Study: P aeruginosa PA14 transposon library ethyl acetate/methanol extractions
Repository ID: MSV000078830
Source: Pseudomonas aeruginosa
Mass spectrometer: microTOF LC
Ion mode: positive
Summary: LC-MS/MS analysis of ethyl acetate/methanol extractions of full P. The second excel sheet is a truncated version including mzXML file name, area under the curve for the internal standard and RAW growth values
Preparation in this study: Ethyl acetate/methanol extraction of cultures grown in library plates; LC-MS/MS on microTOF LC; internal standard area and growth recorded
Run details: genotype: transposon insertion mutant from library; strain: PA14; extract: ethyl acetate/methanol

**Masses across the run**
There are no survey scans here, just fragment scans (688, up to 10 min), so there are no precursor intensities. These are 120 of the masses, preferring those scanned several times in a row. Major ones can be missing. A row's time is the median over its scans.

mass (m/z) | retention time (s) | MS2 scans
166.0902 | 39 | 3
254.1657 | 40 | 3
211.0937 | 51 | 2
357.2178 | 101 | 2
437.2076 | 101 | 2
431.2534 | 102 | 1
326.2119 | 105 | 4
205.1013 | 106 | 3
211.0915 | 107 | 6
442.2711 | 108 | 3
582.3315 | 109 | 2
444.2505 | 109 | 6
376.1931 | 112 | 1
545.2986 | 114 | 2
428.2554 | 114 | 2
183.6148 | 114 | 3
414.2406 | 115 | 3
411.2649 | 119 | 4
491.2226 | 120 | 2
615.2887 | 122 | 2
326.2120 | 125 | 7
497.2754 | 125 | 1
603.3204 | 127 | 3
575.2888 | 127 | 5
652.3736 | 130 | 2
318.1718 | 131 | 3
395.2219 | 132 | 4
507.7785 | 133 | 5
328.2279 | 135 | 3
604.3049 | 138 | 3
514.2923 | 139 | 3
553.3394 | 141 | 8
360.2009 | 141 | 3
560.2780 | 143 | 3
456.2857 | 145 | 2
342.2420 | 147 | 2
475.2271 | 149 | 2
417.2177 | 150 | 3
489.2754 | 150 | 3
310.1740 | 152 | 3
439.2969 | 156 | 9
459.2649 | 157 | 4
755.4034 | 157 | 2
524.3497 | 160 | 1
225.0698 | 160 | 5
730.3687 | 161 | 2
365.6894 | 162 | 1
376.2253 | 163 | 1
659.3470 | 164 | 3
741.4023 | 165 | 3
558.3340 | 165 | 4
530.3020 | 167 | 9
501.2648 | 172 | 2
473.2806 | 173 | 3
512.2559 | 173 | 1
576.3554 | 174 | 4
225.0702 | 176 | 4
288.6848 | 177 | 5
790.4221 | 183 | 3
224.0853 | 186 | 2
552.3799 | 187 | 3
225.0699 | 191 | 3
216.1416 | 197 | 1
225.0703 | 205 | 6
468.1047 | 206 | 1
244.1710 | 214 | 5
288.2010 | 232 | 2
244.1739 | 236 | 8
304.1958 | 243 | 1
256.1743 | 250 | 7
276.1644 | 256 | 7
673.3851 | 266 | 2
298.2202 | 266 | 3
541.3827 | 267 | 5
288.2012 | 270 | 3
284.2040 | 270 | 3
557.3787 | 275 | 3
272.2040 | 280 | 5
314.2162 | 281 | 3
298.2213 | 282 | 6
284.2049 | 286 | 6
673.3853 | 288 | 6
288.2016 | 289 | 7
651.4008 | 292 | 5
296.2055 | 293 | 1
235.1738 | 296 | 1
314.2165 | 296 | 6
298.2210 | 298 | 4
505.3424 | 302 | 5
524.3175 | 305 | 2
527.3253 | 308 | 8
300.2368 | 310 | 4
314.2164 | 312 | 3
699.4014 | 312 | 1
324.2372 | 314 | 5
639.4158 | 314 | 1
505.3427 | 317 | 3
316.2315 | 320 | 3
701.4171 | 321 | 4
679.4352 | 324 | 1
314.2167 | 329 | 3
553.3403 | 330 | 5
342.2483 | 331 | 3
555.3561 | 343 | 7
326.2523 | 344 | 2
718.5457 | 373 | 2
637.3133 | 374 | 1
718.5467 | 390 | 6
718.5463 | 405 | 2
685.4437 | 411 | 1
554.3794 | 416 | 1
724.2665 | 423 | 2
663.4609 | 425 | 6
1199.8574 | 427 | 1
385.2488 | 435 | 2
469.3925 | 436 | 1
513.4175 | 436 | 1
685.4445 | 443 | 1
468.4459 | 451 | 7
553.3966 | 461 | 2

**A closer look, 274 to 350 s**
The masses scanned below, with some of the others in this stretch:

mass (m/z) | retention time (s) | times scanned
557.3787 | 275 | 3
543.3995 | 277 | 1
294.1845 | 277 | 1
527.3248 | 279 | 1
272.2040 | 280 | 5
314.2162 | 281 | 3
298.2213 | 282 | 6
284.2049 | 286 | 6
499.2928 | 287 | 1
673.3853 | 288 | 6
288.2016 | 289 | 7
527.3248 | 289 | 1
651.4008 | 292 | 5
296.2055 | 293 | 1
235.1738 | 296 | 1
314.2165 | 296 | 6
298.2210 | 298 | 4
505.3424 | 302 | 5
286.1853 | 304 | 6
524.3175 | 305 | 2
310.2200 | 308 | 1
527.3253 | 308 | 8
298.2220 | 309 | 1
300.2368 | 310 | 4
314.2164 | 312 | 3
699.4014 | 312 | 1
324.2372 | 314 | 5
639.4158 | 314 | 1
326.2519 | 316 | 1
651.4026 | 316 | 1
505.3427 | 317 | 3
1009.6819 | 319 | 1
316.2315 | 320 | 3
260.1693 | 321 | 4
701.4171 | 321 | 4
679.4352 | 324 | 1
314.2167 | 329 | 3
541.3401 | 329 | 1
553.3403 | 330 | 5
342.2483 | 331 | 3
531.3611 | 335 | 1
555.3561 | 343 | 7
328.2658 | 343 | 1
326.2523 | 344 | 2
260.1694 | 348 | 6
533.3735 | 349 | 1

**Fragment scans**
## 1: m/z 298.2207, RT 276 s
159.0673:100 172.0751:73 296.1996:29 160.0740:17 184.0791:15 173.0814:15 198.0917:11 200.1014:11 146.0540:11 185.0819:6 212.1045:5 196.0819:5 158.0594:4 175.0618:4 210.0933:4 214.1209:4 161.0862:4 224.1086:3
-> [M+H]+ of C20H27NO; a weak lead is CCCCCCCCC=CCc1cc(=O)c2ccccc2[nH]1 or something close to it. Confidence 0.51. Likely class: Quinolines and derivatives.
Peaks:
  212.1045 C14H14NO+
  198.0917 C13H12NO+
  172.0751 C11H10NO+
  160.0740 C10H10NO+
  158.0594 C10H8NO+

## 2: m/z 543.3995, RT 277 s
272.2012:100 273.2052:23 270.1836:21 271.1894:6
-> Best ion formula, uncertain: C36H51N2O2+. Confidence 0.82.
Peaks:
  272.2012 C18H26NO+
  270.1836 C18H24NO+

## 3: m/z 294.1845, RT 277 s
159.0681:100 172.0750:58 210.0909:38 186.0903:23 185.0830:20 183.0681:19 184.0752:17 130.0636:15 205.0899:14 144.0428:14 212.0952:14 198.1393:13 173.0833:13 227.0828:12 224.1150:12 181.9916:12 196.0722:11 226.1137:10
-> Best ion formula, uncertain: C20H24NO+. Confidence 0.78.
Peaks:
  210.0909 C14H12NO+
  186.0903 C12H12NO+
  184.0752 C12H10NO+
  172.0750 C11H10NO+
  144.0428 C9H6NO+
  130.0636 C9H8N+

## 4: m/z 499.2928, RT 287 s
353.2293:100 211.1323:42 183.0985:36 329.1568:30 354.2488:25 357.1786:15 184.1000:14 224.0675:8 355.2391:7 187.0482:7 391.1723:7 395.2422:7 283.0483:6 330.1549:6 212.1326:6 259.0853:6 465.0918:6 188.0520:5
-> Ion C24H44NaO9+, likely [M+Na]+ of C24H44O9; structure open. A better scan would help confirm this. Confidence 0.82.
Peaks:
  353.2293 C18H34NaO5+
  183.0985 C8H16NaO3+
Candidates for C24H44O9 [M+Na]+, with the chance of each:
  CCCCCCCC(CC(=O)O)OC(=O)CC(CCCCC)OC1OC(C)C(O)C(O)C1O 0.22
  none of these 0.78

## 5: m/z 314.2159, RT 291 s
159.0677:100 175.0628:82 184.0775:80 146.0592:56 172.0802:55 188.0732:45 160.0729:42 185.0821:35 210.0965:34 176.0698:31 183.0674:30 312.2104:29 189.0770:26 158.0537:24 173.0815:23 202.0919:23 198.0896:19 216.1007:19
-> Best ion formula, uncertain: C20H28NO2+. A better scan would help confirm this. Confidence 0.76.
Peaks:
  216.1007 C13H14NO2+
  198.0896 C13H12NO+
  184.0775 C12H10NO+
  176.0698 C10H10NO2+
  146.0592 C9H8NO+
Candidates for C20H27NO2 [M+H]+, with the chance of each:
  1-methoxy-3-methyl-2-[(E)-non-2-enyl]quinolin-4-one, CCCCCCC=CCc1c(C)c(=O)c2ccccc2n1OC 0.11
  2-((Z)-undec-4'-enyl)-4-hydroxyquinoline N-oxide, CCCCCCC=CCCCc1cc(O)c2ccccc2[n+]1[O-] 0.07
  1-hydroxy-2-[(Z)-undec-4-enyl]quinolin-4-one, CCCCCCC=CCCCc1cc(=O)c2ccccc2n1O 0.06
  none of these 0.76

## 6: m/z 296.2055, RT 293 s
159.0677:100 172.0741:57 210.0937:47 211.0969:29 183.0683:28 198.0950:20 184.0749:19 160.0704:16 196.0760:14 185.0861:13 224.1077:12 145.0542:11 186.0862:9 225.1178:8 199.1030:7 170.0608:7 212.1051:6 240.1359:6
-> Best ion formula, uncertain: C20H26NO+. Confidence 0.79.
Peaks:
  240.1359 C16H18NO+
  224.1077 C15H14NO+
  212.1051 C14H14NO+
  210.0937 C14H12NO+
  196.0760 C13H10NO+
  184.0749 C12H10NO+
  172.0741 C11H10NO+
  170.0608 C11H8NO+

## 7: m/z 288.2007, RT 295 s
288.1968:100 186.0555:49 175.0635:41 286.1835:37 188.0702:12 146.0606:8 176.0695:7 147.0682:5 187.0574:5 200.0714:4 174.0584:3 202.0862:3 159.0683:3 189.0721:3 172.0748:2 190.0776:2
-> Probably not a sample metabolite as such: calcium adduct ion, CaC17H30N+. Confidence 0.56.

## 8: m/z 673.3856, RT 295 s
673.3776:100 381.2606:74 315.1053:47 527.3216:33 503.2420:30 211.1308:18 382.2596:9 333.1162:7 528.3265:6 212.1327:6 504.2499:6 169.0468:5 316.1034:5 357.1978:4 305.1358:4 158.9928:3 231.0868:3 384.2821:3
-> [M+Na]+ of C32H58O13; a weak lead is Rha-Rha-C10-C10, CCCCCCCC(CC(=O)O)OC(=O)CC(CCCCCCC)OC1OC(C)C(O)C(O)C1OC1OC(C)C(O)C(O)C1O or something close to it. Confidence 0.65. Likely class: Fatty Acyls.
Peaks:
  673.3776 C32H58NaO13+ (precursor)
  503.2420 C22H40NaO11+
  169.0468 C6H10NaO4+

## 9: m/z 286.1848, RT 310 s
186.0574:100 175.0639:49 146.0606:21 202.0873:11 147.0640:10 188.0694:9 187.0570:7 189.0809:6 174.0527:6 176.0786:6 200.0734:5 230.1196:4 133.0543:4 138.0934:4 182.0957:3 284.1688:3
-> Probably not a sample metabolite as such: calcium adduct ion, CaC15H29NNa+. Confidence 0.79.

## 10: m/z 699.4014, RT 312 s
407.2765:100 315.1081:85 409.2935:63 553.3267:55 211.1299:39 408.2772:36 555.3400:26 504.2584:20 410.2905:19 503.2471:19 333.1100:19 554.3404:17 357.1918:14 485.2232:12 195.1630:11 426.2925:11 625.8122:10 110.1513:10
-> Best ion formula, uncertain: C34H60NaO13+. A better scan would help confirm this. Confidence 0.69.
Peaks:
  555.3400 C26H51O12+
  553.3267 C26H49O12+
  211.1299 C10H20NaO3+

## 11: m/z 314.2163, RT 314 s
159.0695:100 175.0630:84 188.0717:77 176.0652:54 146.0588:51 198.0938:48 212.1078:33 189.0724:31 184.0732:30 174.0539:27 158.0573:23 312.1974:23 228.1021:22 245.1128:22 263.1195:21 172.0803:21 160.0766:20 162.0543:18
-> Reads as metal adduct ion. A better scan would help confirm this. Confidence 0.69.

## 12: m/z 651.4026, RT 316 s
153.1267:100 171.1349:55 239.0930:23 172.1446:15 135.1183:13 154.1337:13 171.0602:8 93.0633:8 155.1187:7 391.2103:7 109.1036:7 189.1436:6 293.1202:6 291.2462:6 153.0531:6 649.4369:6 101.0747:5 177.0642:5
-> Ion C32H59O13+, likely [M+H]+ of C32H58O13; structure open. A better scan would help confirm this. Confidence 0.74.
Peaks:
  239.0930 C12H15O5+
  153.1267 C10H17O+
  153.0531 C8H9O3+
  135.1183 C10H15+
Candidates for C32H58O13 [M+H]+, with the chance of each:
  CCCCCCCC(CC(=O)O)OC(=O)CC(CCCCCCC)OC1OC(C)C(O)C(OC2OC(C)C(O)C(O)C2O)C1O 0.27
  Rha-Rha-C10-C10, CCCCCCCC(CC(=O)O)OC(=O)CC(CCCCCCC)OC1OC(C)C(O)C(O)C1OC1OC(C)C(O)C(O)C1O 0.22
  none of these 0.51

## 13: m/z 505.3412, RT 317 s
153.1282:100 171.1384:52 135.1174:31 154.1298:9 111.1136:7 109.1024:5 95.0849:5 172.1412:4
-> [M+H]+ of C26H48O9; probably Rha-C10-C10, CCCCCCCC(CC(=O)O)OC(=O)CC(CCCCCCC)OC1OC(C)C(O)C(O)C1O or a near isomer. Confidence 0.80. Likely class: Fatty Acyls.
Peaks:
  171.1384 C10H19O2+
  153.1282 C10H17O+
  135.1174 C10H15+
  109.1024 C8H13+
  95.0849 C7H11+

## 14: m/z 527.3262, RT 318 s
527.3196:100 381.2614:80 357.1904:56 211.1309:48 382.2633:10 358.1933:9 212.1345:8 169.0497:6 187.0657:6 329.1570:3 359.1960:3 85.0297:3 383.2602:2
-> [M+Na]+ of C26H48O9; probably Rha-C10-C10, CCCCCCCC(CC(=O)O)OC(=O)CC(CCCCCCC)OC1OC(C)C(O)C(O)C1O or a near isomer. Confidence 0.79.
Peaks:
  527.3196 C26H48NaO9+ (precursor)
  381.2614 C20H38NaO5+
  169.0497 C8H9O4+

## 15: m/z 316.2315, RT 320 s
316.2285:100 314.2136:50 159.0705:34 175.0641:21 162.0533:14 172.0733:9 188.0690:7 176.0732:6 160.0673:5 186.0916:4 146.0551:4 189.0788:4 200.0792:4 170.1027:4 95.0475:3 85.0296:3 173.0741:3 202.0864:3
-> Ion C20H30NO2+, likely [M+H]+ of C20H29NO2; structure open.

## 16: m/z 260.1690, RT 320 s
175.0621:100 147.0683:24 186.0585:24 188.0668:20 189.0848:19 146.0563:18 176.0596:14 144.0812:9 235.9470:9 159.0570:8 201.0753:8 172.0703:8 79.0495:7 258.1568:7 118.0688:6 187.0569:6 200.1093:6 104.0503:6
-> Probably not a sample metabolite as such: calcium adduct ion, CaC15H26N+. A better scan would help confirm this. Confidence 0.69.

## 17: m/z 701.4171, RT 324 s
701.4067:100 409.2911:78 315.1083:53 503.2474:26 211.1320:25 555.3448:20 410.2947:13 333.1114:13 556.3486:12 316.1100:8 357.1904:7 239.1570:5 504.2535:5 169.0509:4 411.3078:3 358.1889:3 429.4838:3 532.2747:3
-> Ion C34H62NaO13+, likely [M+Na]+ of C34H62O13; structure open. Confidence 0.95.
Peaks:
  701.4067 C34H62NaO13+ (precursor)
  555.3448 C28H52NaO9+
  169.0509 C8H9O4+

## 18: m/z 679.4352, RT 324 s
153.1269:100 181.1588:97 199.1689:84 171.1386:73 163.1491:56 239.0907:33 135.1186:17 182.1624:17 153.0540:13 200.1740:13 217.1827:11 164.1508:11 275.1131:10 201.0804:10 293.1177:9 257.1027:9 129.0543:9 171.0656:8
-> Elutes with scan 17, and the two masses fit one molecule, C34H62O13, as [M+Na]+ there and [M+H]+ here. [M+H]+ of C34H62O13; a weak lead is CCCCCCCCCC(CC(=O)O)OC(=O)CC(CCCCCCC)OC1OC(C)C(O)C(O)C1OC1OC(C)C(O)C(O)C1O or something close to it. Confidence 0.52. Likely class: Fatty Acyls.
Peaks:
  293.1177 C19H17O3+
  275.1131 C12H19O7+
  257.1027 C12H17O6+
  239.0907 C12H15O5+
  199.1689 C12H23O2+
  181.1588 C12H21O+
  171.1386 C10H19O2+
  171.0656 C8H11O4+
  163.1491 C12H19+
  153.1269 C10H17O+
  153.0540 C8H9O3+
  135.1186 C10H15+
  129.0543 C6H9O3+
Candidates for C34H62O13 [M+H]+, with the chance of each:
  CCCCCCCCCC(CC(=O)O)OC(=O)CC(CCCCCCC)OC1OC(C)C(O)C(O)C1OC1OC(C)C(O)C(O)C1O 0.16
  CCCCCCCCCC(CC(=O)OC(CCCCCCC)CC(=O)O)OC1OC(C)C(O)C(O)C1OC1OC(C)C(O)C(O)C1O 0.14
  CCCCCCCCCC(CC(=O)O)OC(=O)CC(CCCCCCC)OC1OC(C)C(O)C(OC2OC(C)C(O)C(O)C2O)C1O 0.04
  none of these 0.66

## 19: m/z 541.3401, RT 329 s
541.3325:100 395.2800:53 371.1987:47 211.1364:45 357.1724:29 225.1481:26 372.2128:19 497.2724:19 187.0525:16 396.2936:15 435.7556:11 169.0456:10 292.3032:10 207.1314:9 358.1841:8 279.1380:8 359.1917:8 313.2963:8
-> The ion is C27H50NaO9+. A better scan would help confirm this.

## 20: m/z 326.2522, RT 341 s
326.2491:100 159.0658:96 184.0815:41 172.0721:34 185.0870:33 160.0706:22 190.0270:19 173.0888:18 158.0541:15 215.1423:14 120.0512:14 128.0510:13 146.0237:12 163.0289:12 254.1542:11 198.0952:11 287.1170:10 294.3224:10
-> Best ion formula, uncertain: C22H32NO+. A better scan would help confirm this. Much of the strong signal is not assigned to this ion.

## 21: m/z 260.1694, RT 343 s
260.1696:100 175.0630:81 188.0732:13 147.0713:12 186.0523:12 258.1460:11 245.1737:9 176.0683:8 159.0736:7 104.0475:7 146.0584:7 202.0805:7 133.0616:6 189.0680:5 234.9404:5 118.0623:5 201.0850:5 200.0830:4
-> Probably not a sample metabolite as such: calcium adduct ion, CaC15H26N+. A better scan would help confirm this. Confidence 0.72.

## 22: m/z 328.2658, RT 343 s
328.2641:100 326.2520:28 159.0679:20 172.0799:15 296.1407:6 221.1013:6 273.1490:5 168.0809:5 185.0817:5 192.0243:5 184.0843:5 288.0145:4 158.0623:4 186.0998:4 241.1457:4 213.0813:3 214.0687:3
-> Best ion formula, uncertain: C22H34NO+. A better scan would help confirm this.

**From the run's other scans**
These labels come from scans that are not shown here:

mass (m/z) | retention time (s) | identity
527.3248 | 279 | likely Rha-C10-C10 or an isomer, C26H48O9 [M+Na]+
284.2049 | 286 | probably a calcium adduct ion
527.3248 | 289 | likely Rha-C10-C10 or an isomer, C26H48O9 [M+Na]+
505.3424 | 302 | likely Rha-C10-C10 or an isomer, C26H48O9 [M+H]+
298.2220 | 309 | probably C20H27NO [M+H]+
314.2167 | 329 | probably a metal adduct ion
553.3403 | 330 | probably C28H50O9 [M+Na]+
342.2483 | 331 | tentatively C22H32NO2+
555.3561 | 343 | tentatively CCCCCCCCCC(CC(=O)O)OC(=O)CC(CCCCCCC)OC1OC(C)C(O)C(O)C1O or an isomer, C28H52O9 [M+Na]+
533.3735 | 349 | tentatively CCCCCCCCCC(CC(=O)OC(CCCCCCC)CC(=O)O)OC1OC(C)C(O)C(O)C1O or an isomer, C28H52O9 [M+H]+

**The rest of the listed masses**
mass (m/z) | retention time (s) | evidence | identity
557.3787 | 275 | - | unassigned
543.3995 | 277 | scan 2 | tentatively C36H51N2O2+
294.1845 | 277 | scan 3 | tentatively C20H24NO+
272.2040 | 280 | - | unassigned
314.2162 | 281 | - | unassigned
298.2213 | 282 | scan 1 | tentatively CCCCCCCCC=CCc1cc(=O)c2ccccc2[nH]1 or an isomer, C20H27NO [M+H]+
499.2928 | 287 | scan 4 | probably C24H44O9 [M+Na]+
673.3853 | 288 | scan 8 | tentatively Rha-Rha-C10-C10 or an isomer, C32H58O13 [M+Na]+
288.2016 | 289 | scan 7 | probably a calcium adduct ion
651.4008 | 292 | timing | probably [M+H]+ of the molecule that gives 673.3853 (tentatively Rha-Rha-C10-C10 or an isomer)
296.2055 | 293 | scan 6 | tentatively C20H26NO+
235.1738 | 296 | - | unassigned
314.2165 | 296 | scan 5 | tentatively C20H28NO2+
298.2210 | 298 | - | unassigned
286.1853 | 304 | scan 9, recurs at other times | probably a calcium adduct ion (perhaps background, or a peak's tail)
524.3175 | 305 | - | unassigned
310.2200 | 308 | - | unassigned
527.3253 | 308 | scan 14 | likely Rha-C10-C10 or an isomer, C26H48O9 [M+Na]+
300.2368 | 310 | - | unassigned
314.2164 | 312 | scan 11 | probably a metal adduct ion
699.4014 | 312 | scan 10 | tentatively C34H60NaO13+
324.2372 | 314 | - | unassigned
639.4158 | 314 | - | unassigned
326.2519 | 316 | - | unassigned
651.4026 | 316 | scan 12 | probably C32H58O13 [M+H]+
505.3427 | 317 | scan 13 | likely Rha-C10-C10 or an isomer, C26H48O9 [M+H]+
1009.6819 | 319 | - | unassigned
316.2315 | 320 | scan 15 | probably C20H29NO2 [M+H]+
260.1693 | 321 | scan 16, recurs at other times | probably a calcium adduct ion (perhaps background, or a peak's tail)
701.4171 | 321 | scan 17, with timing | probably [M+Na]+ of the molecule that gives 679.4352 (C34H62O13)
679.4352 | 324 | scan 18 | tentatively CCCCCCCCCC(CC(=O)O)OC(=O)CC(CCCCCCC)OC1OC(C)C(O)C(O)C1OC1OC(C)C(O)C(O)C1O or an isomer, C34H62O13 [M+H]+
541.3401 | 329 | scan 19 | probably C27H50NaO9+
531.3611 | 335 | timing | probably [M+H]+ of the molecule that gives 553.3403 (C28H50O9)
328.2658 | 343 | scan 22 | tentatively C22H34NO+
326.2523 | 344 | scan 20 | tentatively C22H32NO+ (the spectrum may be mixed)
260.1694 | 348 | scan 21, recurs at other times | probably a calcium adduct ion (perhaps background, or a peak's tail)

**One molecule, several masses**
- At 288 s, 2 masses probably come from one molecule, tentatively Rha-Rha-C10-C10 or an isomer (C32H58O13): 673.3853 [M+Na]+ and 651.4008 [M+H]+.
- At 324 s, 2 masses probably come from one molecule, tentatively CCCCCCCCCC(CC(=O)O)OC(=O)CC(CCCCCCC)OC1OC(C)C(O)C(O)C1OC1OC(C)C(O)C(O)C1O or an isomer (C34H62O13): 679.4352 [M+H]+ and 701.4171 [M+Na]+.
- At 330 s, 2 masses probably come from one molecule, C28H50O9: 553.3403 [M+Na]+ and 531.3611 [M+H]+.